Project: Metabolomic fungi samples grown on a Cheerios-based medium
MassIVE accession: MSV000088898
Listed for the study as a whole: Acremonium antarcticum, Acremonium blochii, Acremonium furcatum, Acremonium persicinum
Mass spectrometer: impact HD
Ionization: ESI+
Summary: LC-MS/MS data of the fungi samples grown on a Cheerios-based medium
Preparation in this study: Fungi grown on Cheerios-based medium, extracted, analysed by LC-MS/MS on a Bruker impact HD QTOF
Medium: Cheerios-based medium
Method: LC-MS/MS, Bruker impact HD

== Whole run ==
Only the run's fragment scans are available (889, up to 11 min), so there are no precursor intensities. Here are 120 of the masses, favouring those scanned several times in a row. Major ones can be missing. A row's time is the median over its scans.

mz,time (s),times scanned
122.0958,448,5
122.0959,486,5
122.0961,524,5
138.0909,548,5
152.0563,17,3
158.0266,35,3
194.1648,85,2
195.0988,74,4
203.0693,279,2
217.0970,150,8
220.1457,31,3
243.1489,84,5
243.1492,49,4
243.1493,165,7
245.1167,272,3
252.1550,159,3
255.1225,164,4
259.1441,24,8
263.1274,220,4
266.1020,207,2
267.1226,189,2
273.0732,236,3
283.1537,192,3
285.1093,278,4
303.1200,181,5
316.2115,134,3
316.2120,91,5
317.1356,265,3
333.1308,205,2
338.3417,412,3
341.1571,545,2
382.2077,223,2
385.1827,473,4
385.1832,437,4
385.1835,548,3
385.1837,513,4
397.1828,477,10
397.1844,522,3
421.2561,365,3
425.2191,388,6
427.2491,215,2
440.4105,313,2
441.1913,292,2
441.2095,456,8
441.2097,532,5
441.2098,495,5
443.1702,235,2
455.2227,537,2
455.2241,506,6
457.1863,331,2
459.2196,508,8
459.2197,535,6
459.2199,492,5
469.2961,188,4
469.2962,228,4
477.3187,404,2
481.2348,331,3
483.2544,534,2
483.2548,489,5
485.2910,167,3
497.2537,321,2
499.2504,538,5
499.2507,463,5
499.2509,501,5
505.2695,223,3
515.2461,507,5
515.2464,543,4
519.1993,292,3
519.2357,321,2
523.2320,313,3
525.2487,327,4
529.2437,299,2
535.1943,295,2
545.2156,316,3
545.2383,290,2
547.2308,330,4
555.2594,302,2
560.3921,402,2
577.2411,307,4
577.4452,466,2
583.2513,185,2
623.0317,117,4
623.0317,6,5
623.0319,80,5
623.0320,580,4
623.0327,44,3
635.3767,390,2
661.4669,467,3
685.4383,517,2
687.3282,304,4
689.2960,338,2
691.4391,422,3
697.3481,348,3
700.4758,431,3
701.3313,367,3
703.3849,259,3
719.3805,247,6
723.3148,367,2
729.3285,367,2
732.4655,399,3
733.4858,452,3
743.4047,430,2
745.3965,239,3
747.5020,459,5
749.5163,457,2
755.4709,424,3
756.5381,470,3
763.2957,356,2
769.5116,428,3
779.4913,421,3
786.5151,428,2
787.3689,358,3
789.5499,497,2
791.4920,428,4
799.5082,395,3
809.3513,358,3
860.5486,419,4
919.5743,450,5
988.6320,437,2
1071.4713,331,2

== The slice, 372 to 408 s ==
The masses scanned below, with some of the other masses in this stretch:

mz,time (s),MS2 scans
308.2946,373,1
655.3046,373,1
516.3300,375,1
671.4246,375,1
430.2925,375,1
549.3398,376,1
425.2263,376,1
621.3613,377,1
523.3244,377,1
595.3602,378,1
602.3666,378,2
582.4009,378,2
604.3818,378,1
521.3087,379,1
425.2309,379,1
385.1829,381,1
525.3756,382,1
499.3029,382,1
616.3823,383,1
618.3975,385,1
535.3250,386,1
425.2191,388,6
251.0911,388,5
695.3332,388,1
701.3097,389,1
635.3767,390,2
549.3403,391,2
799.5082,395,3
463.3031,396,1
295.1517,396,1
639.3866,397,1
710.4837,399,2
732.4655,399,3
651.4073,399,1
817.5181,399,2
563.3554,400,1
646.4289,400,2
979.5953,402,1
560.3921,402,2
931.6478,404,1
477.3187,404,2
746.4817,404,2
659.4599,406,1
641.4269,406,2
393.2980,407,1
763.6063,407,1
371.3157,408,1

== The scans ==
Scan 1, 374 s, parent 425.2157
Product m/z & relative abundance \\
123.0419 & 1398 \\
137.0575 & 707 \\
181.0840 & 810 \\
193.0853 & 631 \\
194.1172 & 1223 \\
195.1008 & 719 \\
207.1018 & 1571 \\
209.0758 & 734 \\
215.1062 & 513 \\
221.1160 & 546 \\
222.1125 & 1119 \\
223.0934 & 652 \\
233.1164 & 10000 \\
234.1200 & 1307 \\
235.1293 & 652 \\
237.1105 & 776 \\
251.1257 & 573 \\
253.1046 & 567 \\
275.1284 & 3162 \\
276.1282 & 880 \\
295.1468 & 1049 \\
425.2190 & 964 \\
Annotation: Ion formula probably C20H34NaO8+. This scan alone may not settle the call. Confidence 0.69.
Peaks:
123.0419 C5H8NaO2+
137.0575 C6H10NaO2+
181.0840 C8H14NaO3+
193.0853 C11H13O3+
195.1008 C11H15O3+
207.1018 C12H15O3+
215.1062 C14H15O2+
221.1160 C13H17O3+
223.0934 C10H16NaO4+
233.1164 C14H17O3+
235.1293 C12H20NaO3+ loss of C8H14O5
237.1105 C13H17O4+
253.1046 C11H18NaO5+ loss of C9H16O3

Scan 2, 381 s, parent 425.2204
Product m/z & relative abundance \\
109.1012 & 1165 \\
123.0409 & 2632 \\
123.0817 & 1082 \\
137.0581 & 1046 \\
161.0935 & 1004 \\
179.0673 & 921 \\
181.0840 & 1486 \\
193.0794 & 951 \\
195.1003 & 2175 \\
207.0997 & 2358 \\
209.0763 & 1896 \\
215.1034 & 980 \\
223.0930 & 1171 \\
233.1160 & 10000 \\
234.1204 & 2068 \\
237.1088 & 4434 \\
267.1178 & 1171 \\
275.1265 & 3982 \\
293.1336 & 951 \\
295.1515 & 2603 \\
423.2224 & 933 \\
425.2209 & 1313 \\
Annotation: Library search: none. No confident formula. Low-mass fragments fit 109.1012 C8H13+.

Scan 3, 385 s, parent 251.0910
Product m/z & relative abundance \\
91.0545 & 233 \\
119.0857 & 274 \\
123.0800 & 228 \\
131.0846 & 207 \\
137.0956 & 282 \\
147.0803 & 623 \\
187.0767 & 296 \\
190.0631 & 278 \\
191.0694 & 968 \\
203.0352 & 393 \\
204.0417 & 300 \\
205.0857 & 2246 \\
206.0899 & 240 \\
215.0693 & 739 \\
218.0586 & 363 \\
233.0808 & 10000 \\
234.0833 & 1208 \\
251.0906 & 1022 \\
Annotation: The ion is C13H15O5+. Confidence 1.00. Class: Benzopyrans.
Peaks:
147.0803 C10H11O+ loss of C3H4O4
191.0694 C11H11O3+ loss of C2H4O2
205.0857 C12H13O3+ loss of CH2O2
215.0693 C13H11O3+ loss of 2 H2O
233.0808 C13H13O4+ loss of H2O
251.0906 C13H15O5+ (precursor)

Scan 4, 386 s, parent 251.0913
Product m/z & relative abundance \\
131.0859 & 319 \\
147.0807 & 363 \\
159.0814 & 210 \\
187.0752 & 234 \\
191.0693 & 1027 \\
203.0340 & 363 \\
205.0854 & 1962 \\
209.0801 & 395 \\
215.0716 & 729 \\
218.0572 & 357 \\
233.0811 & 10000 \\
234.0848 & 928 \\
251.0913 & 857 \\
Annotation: The ion is C13H15O5+. Confidence 1.00. Class: Benzopyrans.
Peaks:
191.0693 C11H11O3+ loss of C2H4O2
205.0854 C12H13O3+ loss of CH2O2
233.0811 C13H13O4+ loss of H2O
251.0913 C13H15O5+ (precursor)

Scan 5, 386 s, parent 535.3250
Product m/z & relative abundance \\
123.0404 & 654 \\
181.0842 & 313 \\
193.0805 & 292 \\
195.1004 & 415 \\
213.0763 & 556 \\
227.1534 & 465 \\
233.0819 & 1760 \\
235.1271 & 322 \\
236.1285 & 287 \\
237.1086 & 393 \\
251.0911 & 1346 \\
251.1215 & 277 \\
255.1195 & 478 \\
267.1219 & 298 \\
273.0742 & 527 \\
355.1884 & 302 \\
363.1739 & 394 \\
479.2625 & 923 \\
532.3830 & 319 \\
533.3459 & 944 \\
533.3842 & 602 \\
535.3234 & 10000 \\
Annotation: Ion formula probably C28H48NaO8+. This scan alone may not settle the call.

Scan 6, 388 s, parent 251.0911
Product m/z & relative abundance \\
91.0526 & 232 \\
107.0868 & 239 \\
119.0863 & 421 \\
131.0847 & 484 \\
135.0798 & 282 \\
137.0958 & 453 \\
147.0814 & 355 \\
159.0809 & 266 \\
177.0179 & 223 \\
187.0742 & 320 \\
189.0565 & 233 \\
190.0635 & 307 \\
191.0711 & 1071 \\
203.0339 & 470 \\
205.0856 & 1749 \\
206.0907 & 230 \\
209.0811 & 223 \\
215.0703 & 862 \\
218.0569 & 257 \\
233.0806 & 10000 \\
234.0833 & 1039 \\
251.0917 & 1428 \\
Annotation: The ion is C13H15O5+. Confidence 1.00. Class: Benzopyrans.
Peaks:
131.0847 C10H11+ loss of C3H4O5
137.0958 C9H13O+ loss of C4H2O4
203.0339 C11H7O4+
205.0856 C12H13O3+ loss of CH2O2
215.0703 C13H11O3+ loss of 2 H2O
233.0806 C13H13O4+ loss of H2O
251.0917 C13H15O5+ (precursor)

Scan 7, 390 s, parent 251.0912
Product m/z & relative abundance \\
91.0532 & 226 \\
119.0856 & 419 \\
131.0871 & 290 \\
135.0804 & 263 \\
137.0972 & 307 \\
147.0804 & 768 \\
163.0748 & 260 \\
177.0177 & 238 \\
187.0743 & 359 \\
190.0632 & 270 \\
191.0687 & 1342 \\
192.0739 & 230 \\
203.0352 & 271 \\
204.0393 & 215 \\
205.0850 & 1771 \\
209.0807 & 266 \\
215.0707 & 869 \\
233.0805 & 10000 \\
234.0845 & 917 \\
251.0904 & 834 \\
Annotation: The ion is C13H15O5+. Confidence 1.00. Class: Benzopyrans.
Peaks:
119.0856 C9H11+ loss of C4H4O5
147.0804 C10H11O+ loss of C3H4O4
191.0687 C11H11O3+ loss of C2H4O2
205.0850 C12H13O3+ loss of CH2O2
215.0707 C13H11O3+ loss of 2 H2O
233.0805 C13H13O4+ loss of H2O
251.0904 C13H15O5+ (precursor)

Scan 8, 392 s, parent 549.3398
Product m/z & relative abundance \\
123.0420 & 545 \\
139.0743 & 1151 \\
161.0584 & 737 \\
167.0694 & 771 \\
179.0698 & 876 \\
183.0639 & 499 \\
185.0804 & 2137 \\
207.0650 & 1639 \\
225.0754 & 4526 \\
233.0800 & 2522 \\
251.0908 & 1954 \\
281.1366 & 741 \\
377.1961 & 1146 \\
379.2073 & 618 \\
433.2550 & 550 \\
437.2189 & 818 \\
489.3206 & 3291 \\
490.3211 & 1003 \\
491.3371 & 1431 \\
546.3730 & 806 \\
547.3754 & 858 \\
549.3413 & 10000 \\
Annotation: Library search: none. Ranked ion formulas (unconfirmed): C31H49O8+, score 0.19.

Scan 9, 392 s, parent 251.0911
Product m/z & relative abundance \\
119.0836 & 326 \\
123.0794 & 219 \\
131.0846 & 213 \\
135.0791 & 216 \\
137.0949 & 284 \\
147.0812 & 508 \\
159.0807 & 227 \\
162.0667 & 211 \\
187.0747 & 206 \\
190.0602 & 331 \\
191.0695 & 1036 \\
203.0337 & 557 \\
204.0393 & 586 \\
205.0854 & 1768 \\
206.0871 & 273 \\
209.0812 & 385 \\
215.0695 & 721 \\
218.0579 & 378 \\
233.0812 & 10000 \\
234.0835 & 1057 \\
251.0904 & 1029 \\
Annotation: The ion is C13H15O5+. Confidence 1.00. Class: Benzopyrans.
Peaks:
191.0695 C11H11O3+ loss of C2H4O2
203.0337 C11H7O4+
205.0854 C12H13O3+ loss of CH2O2
215.0695 C13H11O3+ loss of 2 H2O
233.0812 C13H13O4+ loss of H2O
251.0904 C13H15O5+ (precursor)

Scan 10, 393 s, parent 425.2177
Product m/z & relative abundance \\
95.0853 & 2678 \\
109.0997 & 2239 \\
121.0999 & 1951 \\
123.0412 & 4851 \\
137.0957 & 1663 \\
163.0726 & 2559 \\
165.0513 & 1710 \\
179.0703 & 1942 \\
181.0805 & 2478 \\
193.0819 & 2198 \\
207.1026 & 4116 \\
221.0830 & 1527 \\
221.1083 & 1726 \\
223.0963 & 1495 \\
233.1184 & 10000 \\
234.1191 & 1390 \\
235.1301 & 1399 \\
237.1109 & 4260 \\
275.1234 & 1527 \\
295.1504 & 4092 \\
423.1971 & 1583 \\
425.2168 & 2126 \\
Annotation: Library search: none. No confident formula. Low-mass fragments fit 95.0853 C7H11+.

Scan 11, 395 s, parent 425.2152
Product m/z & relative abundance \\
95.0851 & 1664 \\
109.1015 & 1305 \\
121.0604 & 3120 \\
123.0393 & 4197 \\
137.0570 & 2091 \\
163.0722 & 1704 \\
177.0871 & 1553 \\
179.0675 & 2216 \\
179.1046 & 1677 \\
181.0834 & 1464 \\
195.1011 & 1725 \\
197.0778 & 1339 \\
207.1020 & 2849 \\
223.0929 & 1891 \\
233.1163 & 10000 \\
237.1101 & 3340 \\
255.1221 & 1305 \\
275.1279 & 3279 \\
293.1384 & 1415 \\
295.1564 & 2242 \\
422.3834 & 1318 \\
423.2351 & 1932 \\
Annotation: Ion formula probably C20H34NaO8+. This scan alone may not settle the call. Confidence 0.65.
Peaks:
95.0851 C7H11+
109.1015 C8H13+
137.0570 C6H10NaO2+
163.0722 C8H12NaO2+
177.0871 C9H14NaO2+
179.0675 C8H12NaO3+
179.1046 C9H16NaO2+
181.0834 C8H14NaO3+
195.1011 C11H15O3+
197.0778 C8H14NaO4+
207.1020 C12H15O3+
223.0929 C10H16NaO4+
233.1163 C14H17O3+
255.1221 C13H19O5+ loss of C7H15NaO3

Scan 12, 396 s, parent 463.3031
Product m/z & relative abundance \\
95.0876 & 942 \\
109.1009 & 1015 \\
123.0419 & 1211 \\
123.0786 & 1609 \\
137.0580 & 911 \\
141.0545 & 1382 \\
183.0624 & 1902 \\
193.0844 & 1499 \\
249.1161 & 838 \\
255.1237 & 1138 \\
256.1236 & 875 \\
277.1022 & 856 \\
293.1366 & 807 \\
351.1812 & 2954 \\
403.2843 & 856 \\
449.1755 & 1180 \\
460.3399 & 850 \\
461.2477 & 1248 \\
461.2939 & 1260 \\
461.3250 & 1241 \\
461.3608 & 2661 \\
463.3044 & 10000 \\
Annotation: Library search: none. No confident formula. Low-mass fragments fit 141.0545 C7H9O3+, 109.1009 C8H13+.

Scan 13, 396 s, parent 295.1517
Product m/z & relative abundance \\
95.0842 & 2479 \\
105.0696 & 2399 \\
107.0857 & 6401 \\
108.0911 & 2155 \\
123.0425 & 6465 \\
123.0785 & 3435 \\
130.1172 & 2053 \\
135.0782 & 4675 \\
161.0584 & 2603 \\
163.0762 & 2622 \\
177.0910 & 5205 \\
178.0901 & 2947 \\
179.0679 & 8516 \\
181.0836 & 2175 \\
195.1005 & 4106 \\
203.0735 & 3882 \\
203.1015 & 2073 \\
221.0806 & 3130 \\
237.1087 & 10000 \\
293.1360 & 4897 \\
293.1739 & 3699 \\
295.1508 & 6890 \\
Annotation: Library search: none. No confident formula. Low-mass fragments fit 107.0857 C8H11+, 105.0696 C8H9+.

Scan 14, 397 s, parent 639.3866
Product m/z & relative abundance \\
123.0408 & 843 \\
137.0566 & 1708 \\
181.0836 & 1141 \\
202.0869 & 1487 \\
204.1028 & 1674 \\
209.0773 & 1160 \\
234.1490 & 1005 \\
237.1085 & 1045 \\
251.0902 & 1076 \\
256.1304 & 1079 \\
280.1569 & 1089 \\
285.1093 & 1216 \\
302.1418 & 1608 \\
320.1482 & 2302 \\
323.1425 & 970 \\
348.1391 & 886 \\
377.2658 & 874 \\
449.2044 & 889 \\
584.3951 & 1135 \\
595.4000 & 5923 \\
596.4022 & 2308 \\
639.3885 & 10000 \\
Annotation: Ion formula probably C36H56NaO8+. This scan alone may not settle the call.

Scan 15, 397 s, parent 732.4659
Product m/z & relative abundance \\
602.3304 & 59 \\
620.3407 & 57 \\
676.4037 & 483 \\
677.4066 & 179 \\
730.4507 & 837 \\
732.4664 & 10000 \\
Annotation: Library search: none. Ranked ion formulas (unconfirmed): C39H67NNaO10+, score 0.32. Losses from the precursor: C4H8 to 676.4037.

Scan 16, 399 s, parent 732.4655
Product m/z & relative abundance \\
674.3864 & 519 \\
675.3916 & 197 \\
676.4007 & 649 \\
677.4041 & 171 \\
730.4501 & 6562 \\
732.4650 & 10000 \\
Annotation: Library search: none. Ranked ion formulas (unconfirmed): C39H67NNaO10+, score 0.26.

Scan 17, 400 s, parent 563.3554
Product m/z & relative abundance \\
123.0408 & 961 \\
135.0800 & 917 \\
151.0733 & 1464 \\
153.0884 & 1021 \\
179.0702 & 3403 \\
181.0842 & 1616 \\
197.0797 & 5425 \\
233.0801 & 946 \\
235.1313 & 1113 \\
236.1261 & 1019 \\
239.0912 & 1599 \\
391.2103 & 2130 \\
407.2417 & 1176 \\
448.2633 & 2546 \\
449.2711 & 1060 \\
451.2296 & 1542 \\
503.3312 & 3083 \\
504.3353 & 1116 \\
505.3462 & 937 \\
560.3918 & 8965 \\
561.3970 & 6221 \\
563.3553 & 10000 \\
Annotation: Ion formula probably C30H52NaO8+. Confidence 0.71.
Peaks:
123.0408 C5H8NaO2+
135.0800 C9H11O+
151.0733 C7H12NaO2+
153.0884 C7H14NaO2+
179.0702 C10H11O3+
197.0797 C10H13O4+
233.0801 C13H13O4+
235.1313 C14H19O3+
239.0912 C12H15O5+
391.2103 C20H32NaO6+ loss of C10H20O2
451.2296 C22H36NaO8+ loss of C8H16
503.3312 C28H48NaO6+ loss of C2H4O2
505.3462 C28H50NaO6+ loss of C2H2O2
563.3553 C30H52NaO8+ (precursor)

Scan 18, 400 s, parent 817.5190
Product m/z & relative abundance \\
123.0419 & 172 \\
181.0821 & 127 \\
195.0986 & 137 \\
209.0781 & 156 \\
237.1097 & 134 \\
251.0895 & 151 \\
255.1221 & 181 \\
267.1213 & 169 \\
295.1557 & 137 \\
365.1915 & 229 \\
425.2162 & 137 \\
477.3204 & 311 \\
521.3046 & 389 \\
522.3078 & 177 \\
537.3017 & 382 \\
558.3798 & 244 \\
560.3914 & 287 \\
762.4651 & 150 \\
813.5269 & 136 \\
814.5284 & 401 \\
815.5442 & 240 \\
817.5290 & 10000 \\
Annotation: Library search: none. No confident formula.

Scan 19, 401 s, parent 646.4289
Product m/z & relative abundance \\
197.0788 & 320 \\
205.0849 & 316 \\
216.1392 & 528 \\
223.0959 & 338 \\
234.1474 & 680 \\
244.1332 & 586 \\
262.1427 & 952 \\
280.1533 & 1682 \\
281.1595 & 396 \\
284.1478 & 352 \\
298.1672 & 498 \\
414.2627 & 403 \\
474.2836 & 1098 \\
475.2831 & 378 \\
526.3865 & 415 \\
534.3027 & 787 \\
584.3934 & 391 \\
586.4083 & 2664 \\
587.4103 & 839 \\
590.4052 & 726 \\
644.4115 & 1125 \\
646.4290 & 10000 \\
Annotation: Ion formula probably C35H61NNaO8+. Confidence 0.69.
Peaks:
197.0788 C8H14NaO4+
205.0849 C12H13O3+
223.0959 C12H15O4+
234.1474 C14H20NO2+
244.1332 C15H18NO2+
262.1427 C15H20NO3+
280.1533 C15H22NO4+
414.2627 C23H37NNaO4+
474.2836 C25H41NNaO6+ loss of C10H20O2
534.3027 C27H45NNaO8+ loss of C8H16
590.4052 C34H56NO7+
646.4290 C35H61NNaO8+ (precursor)

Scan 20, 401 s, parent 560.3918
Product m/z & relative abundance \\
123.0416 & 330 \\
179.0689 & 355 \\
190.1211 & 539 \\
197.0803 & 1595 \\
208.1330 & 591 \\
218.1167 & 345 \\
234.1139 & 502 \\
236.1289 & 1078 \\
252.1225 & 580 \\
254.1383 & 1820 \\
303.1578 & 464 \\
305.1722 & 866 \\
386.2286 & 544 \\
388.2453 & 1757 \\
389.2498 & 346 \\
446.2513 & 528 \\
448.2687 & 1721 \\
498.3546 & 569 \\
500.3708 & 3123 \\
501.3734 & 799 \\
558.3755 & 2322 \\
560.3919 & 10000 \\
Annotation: C31H55NNaO6+; most likely C31H55NO6 as [M+Na]+. No structure assigned. Confidence 0.83.
Peaks:
123.0416 C5H8NaO2+
179.0689 C10H11O3+
190.1211 C12H16NO+
197.0803 C10H13O4+
208.1330 C12H18NO2+
218.1167 C13H16NO2+
236.1289 C13H18NO3+
252.1225 C13H18NO4+
254.1383 C13H20NO4+
303.1578 C18H23O4+
386.2286 C21H33NNaO4+ loss of C10H22O2
388.2453 C21H35NNaO4+ loss of C10H20O2
446.2513 C23H37NNaO6+ loss of C8H18
500.3708 C29H51NNaO4+ loss of C2H4O2
560.3919 C31H55NNaO6+ (precursor)

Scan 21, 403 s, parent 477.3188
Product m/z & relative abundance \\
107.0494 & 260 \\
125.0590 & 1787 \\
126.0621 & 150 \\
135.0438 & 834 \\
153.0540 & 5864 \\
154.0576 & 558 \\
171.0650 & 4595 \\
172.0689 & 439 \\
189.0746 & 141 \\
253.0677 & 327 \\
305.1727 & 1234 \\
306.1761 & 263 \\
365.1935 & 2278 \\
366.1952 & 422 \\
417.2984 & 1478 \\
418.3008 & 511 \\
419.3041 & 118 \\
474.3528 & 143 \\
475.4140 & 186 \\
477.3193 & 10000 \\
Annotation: C26H46NaO6+; most likely C26H46O6 as [M+Na]+. No structure assigned. Confidence 0.90.
Peaks:
107.0494 C7H7O+
125.0590 C7H9O2+
135.0438 C8H7O2+
153.0540 C8H9O3+
171.0650 C8H11O4+
253.0677 C10H14NaO6+
305.1727 C16H26NaO4+ loss of C10H20O2
365.1935 C18H30NaO6+ loss of C8H16
477.3193 C26H46NaO6+ (precursor)
Ranked candidates for C26H46O6 [M+Na]+:
CCCCC(CC)COC(=O)C1CCC(OC(C)=O)CC1C(=O)OCC(CC)CCCC (in silico): 0.06
CCCCC(CC)COC(=O)C1CC(OC(C)=O)CC(C(=O)OCC(CC)CCCC)C1 (in silico): 0.04
none of these: 0.90

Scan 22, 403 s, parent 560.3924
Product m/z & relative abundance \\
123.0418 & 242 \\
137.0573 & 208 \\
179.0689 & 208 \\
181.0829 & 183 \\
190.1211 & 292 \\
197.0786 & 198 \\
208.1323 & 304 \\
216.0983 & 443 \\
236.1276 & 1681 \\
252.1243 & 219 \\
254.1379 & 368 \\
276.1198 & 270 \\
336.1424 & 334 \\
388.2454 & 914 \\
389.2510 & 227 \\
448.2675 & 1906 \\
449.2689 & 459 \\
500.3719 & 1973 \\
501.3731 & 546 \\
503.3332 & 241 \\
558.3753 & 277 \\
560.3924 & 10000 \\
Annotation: Ion formula probably C31H55NNaO6+. This scan alone may not settle the call. Confidence 0.72.
Peaks:
123.0418 C5H8NaO2+
137.0573 C6H10NaO2+
179.0689 C10H11O3+
181.0829 C8H14NaO3+
190.1211 C12H16NO+
197.0786 C8H14NaO4+
208.1323 C12H18NO2+
216.0983 C11H15NNaO2+
236.1276 C13H18NO3+
254.1379 C13H20NO4+
276.1198 C13H19NNaO4+
336.1424 C15H23NNaO6+
388.2454 C21H35NNaO4+ loss of C10H20O2
448.2675 C23H39NNaO6+ loss of C8H16
503.3332 C28H48NaO6+ loss of C3H7N
560.3924 C31H55NNaO6+ (precursor)

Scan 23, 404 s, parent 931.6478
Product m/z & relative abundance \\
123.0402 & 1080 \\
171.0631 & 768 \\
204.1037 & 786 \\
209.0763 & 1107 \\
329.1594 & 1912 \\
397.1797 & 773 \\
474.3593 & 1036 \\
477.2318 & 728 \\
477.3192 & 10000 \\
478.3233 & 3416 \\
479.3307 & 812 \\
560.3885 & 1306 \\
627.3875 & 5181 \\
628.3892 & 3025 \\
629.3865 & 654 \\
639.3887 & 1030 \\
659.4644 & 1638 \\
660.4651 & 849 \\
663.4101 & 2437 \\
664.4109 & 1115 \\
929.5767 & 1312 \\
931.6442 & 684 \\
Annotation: Appears at about the same time as scan 21, and together they fit one molecule, C26H46O6, as [M+Na]+ there and [2M+Na]+ here. So this ion is probably C52H92NaO12+.
Peaks:
171.0631 C6H12NaO4+
329.1594 C16H25O7+
397.1797 C27H25O3+
627.3875 C35H56NaO8+
663.4101 C37H59O10+
931.6442 C52H92NaO12+ (precursor)

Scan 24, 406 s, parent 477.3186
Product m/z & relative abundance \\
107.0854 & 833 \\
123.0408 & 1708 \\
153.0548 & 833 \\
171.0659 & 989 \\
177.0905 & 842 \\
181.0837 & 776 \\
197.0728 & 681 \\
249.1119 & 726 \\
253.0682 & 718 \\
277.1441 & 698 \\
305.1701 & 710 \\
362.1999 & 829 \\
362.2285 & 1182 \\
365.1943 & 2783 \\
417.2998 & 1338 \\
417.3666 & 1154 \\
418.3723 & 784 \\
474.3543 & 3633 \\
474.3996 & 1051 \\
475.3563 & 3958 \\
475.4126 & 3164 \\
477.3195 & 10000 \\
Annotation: Ion formula probably C26H46NaO6+. This scan alone may not settle the call.

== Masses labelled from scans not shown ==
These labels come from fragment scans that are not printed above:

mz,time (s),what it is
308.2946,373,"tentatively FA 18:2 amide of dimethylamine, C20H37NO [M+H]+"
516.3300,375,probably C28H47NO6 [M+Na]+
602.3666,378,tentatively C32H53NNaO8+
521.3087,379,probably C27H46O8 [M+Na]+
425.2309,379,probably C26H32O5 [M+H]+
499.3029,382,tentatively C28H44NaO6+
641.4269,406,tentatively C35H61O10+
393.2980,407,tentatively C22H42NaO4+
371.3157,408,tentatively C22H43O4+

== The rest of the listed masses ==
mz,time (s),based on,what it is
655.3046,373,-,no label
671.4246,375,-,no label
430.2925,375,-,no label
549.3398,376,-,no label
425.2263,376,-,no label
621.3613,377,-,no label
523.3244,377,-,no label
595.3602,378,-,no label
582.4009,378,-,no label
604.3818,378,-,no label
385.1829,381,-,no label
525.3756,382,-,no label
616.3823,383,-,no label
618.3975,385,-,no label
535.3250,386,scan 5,tentatively C28H48NaO8+
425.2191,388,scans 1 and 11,tentatively C20H34NaO8+
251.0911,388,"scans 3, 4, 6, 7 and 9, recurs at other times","C13H15O5+ (perhaps background, or a peak's tail)"
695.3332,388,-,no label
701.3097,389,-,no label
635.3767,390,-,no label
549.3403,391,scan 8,no label
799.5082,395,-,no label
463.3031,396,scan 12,no label
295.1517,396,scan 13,no label
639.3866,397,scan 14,tentatively C36H56NaO8+
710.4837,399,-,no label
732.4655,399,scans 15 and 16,no label
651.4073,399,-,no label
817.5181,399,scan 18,no label
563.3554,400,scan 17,tentatively C30H52NaO8+
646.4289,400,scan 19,tentatively C35H61NNaO8+
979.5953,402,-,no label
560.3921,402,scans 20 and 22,probably C31H55NO6 [M+Na]+
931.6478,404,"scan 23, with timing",probably [2M+Na]+ of the molecule that gives 477.3187 (C26H46O6)
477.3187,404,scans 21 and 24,probably C26H46O6 [M+Na]+
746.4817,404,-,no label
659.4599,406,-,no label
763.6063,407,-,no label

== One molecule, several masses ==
- At 404 s, 2 masses probably come from one molecule, C26H46O6: 477.3187 [M+Na]+ and 931.6478 [2M+Na]+.